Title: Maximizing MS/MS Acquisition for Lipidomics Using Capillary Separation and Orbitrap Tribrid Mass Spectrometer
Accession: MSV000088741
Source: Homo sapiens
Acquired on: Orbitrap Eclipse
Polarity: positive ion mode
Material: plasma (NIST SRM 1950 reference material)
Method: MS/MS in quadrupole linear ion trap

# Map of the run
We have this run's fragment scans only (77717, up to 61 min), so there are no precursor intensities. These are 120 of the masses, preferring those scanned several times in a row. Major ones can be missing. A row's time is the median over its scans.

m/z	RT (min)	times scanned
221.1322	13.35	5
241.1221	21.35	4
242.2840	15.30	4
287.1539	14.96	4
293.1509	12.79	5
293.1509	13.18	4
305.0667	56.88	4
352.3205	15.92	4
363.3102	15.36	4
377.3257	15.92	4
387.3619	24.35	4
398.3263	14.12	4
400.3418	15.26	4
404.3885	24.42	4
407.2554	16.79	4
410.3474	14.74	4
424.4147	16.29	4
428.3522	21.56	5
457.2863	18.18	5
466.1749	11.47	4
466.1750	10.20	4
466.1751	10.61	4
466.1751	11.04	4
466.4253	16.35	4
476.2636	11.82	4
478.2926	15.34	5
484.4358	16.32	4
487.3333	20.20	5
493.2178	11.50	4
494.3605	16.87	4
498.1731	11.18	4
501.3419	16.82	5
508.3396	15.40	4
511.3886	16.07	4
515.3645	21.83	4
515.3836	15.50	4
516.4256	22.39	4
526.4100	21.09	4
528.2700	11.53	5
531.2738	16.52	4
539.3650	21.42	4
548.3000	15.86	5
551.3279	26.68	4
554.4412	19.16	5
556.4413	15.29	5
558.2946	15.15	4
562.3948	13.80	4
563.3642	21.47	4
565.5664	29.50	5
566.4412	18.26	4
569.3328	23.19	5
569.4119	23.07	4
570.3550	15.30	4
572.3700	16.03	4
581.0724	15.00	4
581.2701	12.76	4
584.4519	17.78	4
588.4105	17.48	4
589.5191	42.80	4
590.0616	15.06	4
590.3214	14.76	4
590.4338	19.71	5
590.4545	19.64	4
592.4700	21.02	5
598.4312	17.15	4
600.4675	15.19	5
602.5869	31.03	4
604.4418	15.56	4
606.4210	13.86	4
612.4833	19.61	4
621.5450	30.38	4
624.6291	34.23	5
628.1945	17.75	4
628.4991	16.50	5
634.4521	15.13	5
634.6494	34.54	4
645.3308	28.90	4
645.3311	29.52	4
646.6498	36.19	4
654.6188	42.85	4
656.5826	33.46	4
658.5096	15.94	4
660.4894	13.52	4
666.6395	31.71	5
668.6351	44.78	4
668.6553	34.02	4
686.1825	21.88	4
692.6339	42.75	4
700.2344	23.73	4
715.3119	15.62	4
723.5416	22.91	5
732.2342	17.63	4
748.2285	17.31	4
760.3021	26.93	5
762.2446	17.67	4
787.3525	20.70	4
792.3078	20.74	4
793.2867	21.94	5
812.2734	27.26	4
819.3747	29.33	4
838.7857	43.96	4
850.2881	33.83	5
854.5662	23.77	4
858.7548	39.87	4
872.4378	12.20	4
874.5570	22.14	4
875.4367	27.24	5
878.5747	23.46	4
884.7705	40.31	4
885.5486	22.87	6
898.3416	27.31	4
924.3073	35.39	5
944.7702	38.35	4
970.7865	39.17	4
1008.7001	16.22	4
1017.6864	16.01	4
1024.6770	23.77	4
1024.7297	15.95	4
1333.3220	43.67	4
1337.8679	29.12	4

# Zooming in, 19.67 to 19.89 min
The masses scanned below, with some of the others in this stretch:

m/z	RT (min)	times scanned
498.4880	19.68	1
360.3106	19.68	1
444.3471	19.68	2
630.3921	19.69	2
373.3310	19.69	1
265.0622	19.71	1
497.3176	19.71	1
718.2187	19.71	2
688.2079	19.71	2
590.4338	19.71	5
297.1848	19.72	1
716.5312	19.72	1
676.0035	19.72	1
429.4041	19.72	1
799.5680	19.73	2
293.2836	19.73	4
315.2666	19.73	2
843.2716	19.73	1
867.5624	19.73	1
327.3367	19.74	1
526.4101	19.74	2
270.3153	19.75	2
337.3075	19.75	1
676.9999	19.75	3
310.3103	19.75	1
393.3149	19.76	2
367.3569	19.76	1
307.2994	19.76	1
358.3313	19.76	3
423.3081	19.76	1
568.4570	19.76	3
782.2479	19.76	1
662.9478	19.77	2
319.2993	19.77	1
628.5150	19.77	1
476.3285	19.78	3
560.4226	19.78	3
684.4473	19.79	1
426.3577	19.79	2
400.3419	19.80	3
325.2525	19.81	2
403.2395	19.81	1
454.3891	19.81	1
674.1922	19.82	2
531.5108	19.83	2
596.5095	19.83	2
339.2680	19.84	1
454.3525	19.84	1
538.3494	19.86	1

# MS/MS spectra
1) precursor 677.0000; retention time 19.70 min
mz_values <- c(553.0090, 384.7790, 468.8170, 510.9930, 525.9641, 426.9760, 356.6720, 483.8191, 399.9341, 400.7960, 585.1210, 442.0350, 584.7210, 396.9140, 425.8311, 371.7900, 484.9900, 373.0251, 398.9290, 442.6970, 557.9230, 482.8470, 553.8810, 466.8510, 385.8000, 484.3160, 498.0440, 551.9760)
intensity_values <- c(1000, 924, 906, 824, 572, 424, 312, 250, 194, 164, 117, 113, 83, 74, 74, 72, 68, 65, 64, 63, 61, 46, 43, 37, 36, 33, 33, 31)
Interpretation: Reads as inorganic or metal-containing ion. Confidence 0.65.

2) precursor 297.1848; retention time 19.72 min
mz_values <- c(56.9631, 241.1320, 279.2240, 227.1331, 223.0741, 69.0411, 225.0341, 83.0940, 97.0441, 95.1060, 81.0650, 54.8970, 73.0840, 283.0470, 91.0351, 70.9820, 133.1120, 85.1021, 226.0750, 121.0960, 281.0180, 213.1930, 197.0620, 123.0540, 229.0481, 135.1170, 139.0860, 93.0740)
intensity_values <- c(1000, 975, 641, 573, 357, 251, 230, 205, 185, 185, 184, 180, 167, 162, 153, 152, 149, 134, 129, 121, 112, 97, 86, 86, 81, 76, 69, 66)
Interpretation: No confident formula. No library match.

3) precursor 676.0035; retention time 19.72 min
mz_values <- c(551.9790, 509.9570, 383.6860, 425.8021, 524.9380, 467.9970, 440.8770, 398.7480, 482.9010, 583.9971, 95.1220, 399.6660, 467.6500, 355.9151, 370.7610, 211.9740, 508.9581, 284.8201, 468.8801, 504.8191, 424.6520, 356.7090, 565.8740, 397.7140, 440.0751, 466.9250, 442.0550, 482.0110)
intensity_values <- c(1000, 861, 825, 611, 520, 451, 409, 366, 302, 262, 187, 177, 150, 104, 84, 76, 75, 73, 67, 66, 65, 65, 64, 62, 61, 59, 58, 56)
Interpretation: Reads as inorganic or metal-containing ion. Confidence 0.65.

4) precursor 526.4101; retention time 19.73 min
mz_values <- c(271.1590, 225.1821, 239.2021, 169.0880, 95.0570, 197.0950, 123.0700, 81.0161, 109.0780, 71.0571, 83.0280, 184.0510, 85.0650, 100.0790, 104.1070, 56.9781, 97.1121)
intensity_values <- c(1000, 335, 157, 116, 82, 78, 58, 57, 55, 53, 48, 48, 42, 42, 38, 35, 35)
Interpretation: Composition C30H56NO6+; not identified further. A better scan would help confirm this.

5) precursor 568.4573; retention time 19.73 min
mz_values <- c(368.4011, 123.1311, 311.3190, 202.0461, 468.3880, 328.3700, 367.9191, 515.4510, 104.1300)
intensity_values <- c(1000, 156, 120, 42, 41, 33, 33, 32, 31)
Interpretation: Composition C33H62NO6+; not identified further. Confidence 0.94. Class: Fatty Acyls. A better scan would help confirm this.

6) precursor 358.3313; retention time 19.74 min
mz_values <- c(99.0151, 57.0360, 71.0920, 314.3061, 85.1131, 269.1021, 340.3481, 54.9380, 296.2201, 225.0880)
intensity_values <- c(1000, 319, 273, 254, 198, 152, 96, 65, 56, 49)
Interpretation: Tentative composition C21H44NO3+. Much of the strong signal is not assigned to this ion.

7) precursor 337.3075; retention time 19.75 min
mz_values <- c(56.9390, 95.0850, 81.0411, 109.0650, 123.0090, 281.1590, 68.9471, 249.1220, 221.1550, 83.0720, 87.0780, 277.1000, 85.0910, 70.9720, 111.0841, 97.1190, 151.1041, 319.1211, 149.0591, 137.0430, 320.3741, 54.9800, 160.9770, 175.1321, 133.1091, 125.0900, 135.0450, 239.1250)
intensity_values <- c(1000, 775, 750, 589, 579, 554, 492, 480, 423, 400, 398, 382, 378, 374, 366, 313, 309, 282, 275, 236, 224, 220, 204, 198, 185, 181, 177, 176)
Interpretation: No confident formula. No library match.

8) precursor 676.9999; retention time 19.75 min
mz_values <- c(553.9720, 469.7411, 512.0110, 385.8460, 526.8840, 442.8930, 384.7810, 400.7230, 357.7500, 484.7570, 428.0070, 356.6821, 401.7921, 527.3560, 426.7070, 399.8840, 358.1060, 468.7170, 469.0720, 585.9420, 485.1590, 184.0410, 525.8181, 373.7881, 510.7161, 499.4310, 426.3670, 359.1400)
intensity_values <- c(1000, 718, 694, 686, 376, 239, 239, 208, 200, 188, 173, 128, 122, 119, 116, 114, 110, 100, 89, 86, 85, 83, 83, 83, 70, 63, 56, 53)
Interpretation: Reads as inorganic or metal-containing ion. Confidence 0.65.

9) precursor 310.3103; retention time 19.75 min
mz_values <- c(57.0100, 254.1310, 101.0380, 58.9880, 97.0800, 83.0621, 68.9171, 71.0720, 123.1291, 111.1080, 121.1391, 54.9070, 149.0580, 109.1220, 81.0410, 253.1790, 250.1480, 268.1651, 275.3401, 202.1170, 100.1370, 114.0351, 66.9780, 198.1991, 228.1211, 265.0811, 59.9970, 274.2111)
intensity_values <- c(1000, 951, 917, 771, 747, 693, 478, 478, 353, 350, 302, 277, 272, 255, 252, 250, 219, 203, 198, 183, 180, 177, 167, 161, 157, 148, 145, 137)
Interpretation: Tentative composition C20H40NO+.

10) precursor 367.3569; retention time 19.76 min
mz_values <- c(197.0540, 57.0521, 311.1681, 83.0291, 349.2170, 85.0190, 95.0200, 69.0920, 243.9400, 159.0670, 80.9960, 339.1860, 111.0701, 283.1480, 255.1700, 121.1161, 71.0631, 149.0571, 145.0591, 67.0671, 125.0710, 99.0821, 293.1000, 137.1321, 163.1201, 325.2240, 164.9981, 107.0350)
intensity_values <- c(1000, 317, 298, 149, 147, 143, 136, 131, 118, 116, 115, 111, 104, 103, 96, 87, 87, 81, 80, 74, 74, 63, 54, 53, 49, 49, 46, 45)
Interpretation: Tentative composition C24H47O2+.

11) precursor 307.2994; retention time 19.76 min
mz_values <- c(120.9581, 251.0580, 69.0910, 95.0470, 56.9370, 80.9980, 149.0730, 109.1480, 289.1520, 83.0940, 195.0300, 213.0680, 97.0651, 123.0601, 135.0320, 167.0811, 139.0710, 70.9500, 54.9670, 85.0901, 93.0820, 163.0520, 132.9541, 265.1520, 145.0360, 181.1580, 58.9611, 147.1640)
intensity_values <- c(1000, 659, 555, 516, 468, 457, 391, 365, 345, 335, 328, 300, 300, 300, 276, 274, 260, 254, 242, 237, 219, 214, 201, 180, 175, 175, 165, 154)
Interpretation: Composition C21H39O+; not identified further. A better scan would help confirm this.

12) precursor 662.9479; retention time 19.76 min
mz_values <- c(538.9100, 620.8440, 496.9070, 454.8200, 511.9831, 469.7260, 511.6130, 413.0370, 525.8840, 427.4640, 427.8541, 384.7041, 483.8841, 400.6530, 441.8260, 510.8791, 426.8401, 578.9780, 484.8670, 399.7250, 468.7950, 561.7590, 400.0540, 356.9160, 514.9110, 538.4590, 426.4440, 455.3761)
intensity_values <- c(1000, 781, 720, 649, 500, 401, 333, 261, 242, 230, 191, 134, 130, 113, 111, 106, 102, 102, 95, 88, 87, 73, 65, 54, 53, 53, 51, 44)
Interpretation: Reads as inorganic or metal-containing ion. Confidence 0.65.

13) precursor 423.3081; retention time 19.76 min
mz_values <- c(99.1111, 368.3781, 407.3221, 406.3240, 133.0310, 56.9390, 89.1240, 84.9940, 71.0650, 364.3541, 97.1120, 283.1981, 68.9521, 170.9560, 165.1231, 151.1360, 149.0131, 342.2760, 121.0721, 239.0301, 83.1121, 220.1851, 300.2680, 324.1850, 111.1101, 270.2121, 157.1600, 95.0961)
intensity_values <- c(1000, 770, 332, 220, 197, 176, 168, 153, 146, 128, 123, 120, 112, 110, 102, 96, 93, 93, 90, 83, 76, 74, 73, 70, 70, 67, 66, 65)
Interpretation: No confident formula. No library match.

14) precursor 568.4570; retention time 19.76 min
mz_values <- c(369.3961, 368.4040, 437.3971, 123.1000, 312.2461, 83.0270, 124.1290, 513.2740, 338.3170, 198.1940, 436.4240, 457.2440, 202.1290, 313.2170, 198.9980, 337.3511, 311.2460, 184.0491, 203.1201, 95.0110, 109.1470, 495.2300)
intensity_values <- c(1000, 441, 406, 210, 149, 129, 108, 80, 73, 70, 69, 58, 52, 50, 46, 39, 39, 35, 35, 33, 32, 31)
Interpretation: Tentative composition C33H62NO6+. Confidence 0.57.
Peaks:
  437.3971 = C28H53O3+

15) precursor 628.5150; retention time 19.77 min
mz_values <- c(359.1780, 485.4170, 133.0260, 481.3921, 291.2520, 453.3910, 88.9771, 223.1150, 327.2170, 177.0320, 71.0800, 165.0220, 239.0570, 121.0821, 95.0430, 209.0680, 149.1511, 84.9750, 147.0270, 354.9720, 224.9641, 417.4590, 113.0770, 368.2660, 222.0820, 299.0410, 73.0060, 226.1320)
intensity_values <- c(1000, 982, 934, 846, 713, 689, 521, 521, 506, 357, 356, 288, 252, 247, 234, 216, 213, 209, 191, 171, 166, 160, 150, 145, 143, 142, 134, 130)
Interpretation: No confident formula. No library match.

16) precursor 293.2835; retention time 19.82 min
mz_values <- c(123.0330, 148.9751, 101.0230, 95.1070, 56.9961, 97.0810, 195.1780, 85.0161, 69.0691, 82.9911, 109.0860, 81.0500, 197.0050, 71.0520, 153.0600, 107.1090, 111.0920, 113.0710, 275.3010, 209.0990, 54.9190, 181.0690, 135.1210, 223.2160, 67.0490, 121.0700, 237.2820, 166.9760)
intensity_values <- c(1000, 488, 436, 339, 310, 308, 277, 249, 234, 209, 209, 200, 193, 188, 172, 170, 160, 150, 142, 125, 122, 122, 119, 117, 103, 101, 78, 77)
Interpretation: No confident formula. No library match.

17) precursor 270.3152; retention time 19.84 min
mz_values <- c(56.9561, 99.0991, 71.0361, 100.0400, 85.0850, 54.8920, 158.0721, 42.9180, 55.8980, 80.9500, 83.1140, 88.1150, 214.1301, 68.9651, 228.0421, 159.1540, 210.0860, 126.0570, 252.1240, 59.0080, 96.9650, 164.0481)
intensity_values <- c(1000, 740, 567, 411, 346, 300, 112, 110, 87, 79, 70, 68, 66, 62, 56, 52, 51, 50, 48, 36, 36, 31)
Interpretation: Tentative composition C18H40N+. Much of the strong signal is not assigned to this ion.

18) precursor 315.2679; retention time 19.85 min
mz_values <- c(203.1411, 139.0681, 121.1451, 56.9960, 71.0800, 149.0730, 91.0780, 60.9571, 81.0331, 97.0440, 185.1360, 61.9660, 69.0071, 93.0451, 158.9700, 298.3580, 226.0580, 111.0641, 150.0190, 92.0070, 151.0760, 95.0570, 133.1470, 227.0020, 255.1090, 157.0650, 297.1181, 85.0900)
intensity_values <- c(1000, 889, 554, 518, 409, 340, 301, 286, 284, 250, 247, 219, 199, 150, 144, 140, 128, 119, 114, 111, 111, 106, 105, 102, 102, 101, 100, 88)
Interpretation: No confident formula. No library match.

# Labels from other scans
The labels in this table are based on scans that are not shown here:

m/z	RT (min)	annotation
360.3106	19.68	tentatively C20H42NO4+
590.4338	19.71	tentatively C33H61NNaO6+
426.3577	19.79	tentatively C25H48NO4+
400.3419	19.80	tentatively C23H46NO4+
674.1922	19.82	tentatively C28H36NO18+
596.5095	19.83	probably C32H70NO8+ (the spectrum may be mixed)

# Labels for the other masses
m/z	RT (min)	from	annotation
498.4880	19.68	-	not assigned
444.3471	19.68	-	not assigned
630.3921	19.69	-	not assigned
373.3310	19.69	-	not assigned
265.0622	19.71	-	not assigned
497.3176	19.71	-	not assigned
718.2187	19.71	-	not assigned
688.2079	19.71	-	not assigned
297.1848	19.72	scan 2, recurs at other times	not assigned (perhaps background, or a peak's tail)
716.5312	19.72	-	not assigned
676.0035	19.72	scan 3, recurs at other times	probably an inorganic or metal-containing ion (perhaps background, or a peak's tail)
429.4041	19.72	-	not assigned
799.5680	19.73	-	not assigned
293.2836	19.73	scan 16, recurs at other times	not assigned (perhaps background, or a peak's tail)
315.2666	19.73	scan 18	not assigned
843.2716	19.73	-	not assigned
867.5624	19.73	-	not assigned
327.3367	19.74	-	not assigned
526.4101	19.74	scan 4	probably C30H56NO6+
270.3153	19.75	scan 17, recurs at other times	tentatively C18H40N+ (the spectrum may be mixed) (perhaps background, or a peak's tail)
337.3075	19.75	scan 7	not assigned
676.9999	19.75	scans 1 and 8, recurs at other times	probably an inorganic or metal-containing ion (perhaps background, or a peak's tail)
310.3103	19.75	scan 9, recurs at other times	tentatively C20H40NO+ (perhaps background, or a peak's tail)
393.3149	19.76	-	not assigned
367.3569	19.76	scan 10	tentatively C24H47O2+
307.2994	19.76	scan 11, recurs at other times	probably C21H39O+ (perhaps background, or a peak's tail)
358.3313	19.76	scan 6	tentatively C21H44NO3+ (the spectrum may be mixed)
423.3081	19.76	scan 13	not assigned
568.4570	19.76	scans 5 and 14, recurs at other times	probably C33H62NO6+ (perhaps background, or a peak's tail)
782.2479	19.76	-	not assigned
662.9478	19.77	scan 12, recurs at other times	probably an inorganic or metal-containing ion (perhaps background, or a peak's tail)
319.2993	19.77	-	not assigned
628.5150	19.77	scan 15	not assigned
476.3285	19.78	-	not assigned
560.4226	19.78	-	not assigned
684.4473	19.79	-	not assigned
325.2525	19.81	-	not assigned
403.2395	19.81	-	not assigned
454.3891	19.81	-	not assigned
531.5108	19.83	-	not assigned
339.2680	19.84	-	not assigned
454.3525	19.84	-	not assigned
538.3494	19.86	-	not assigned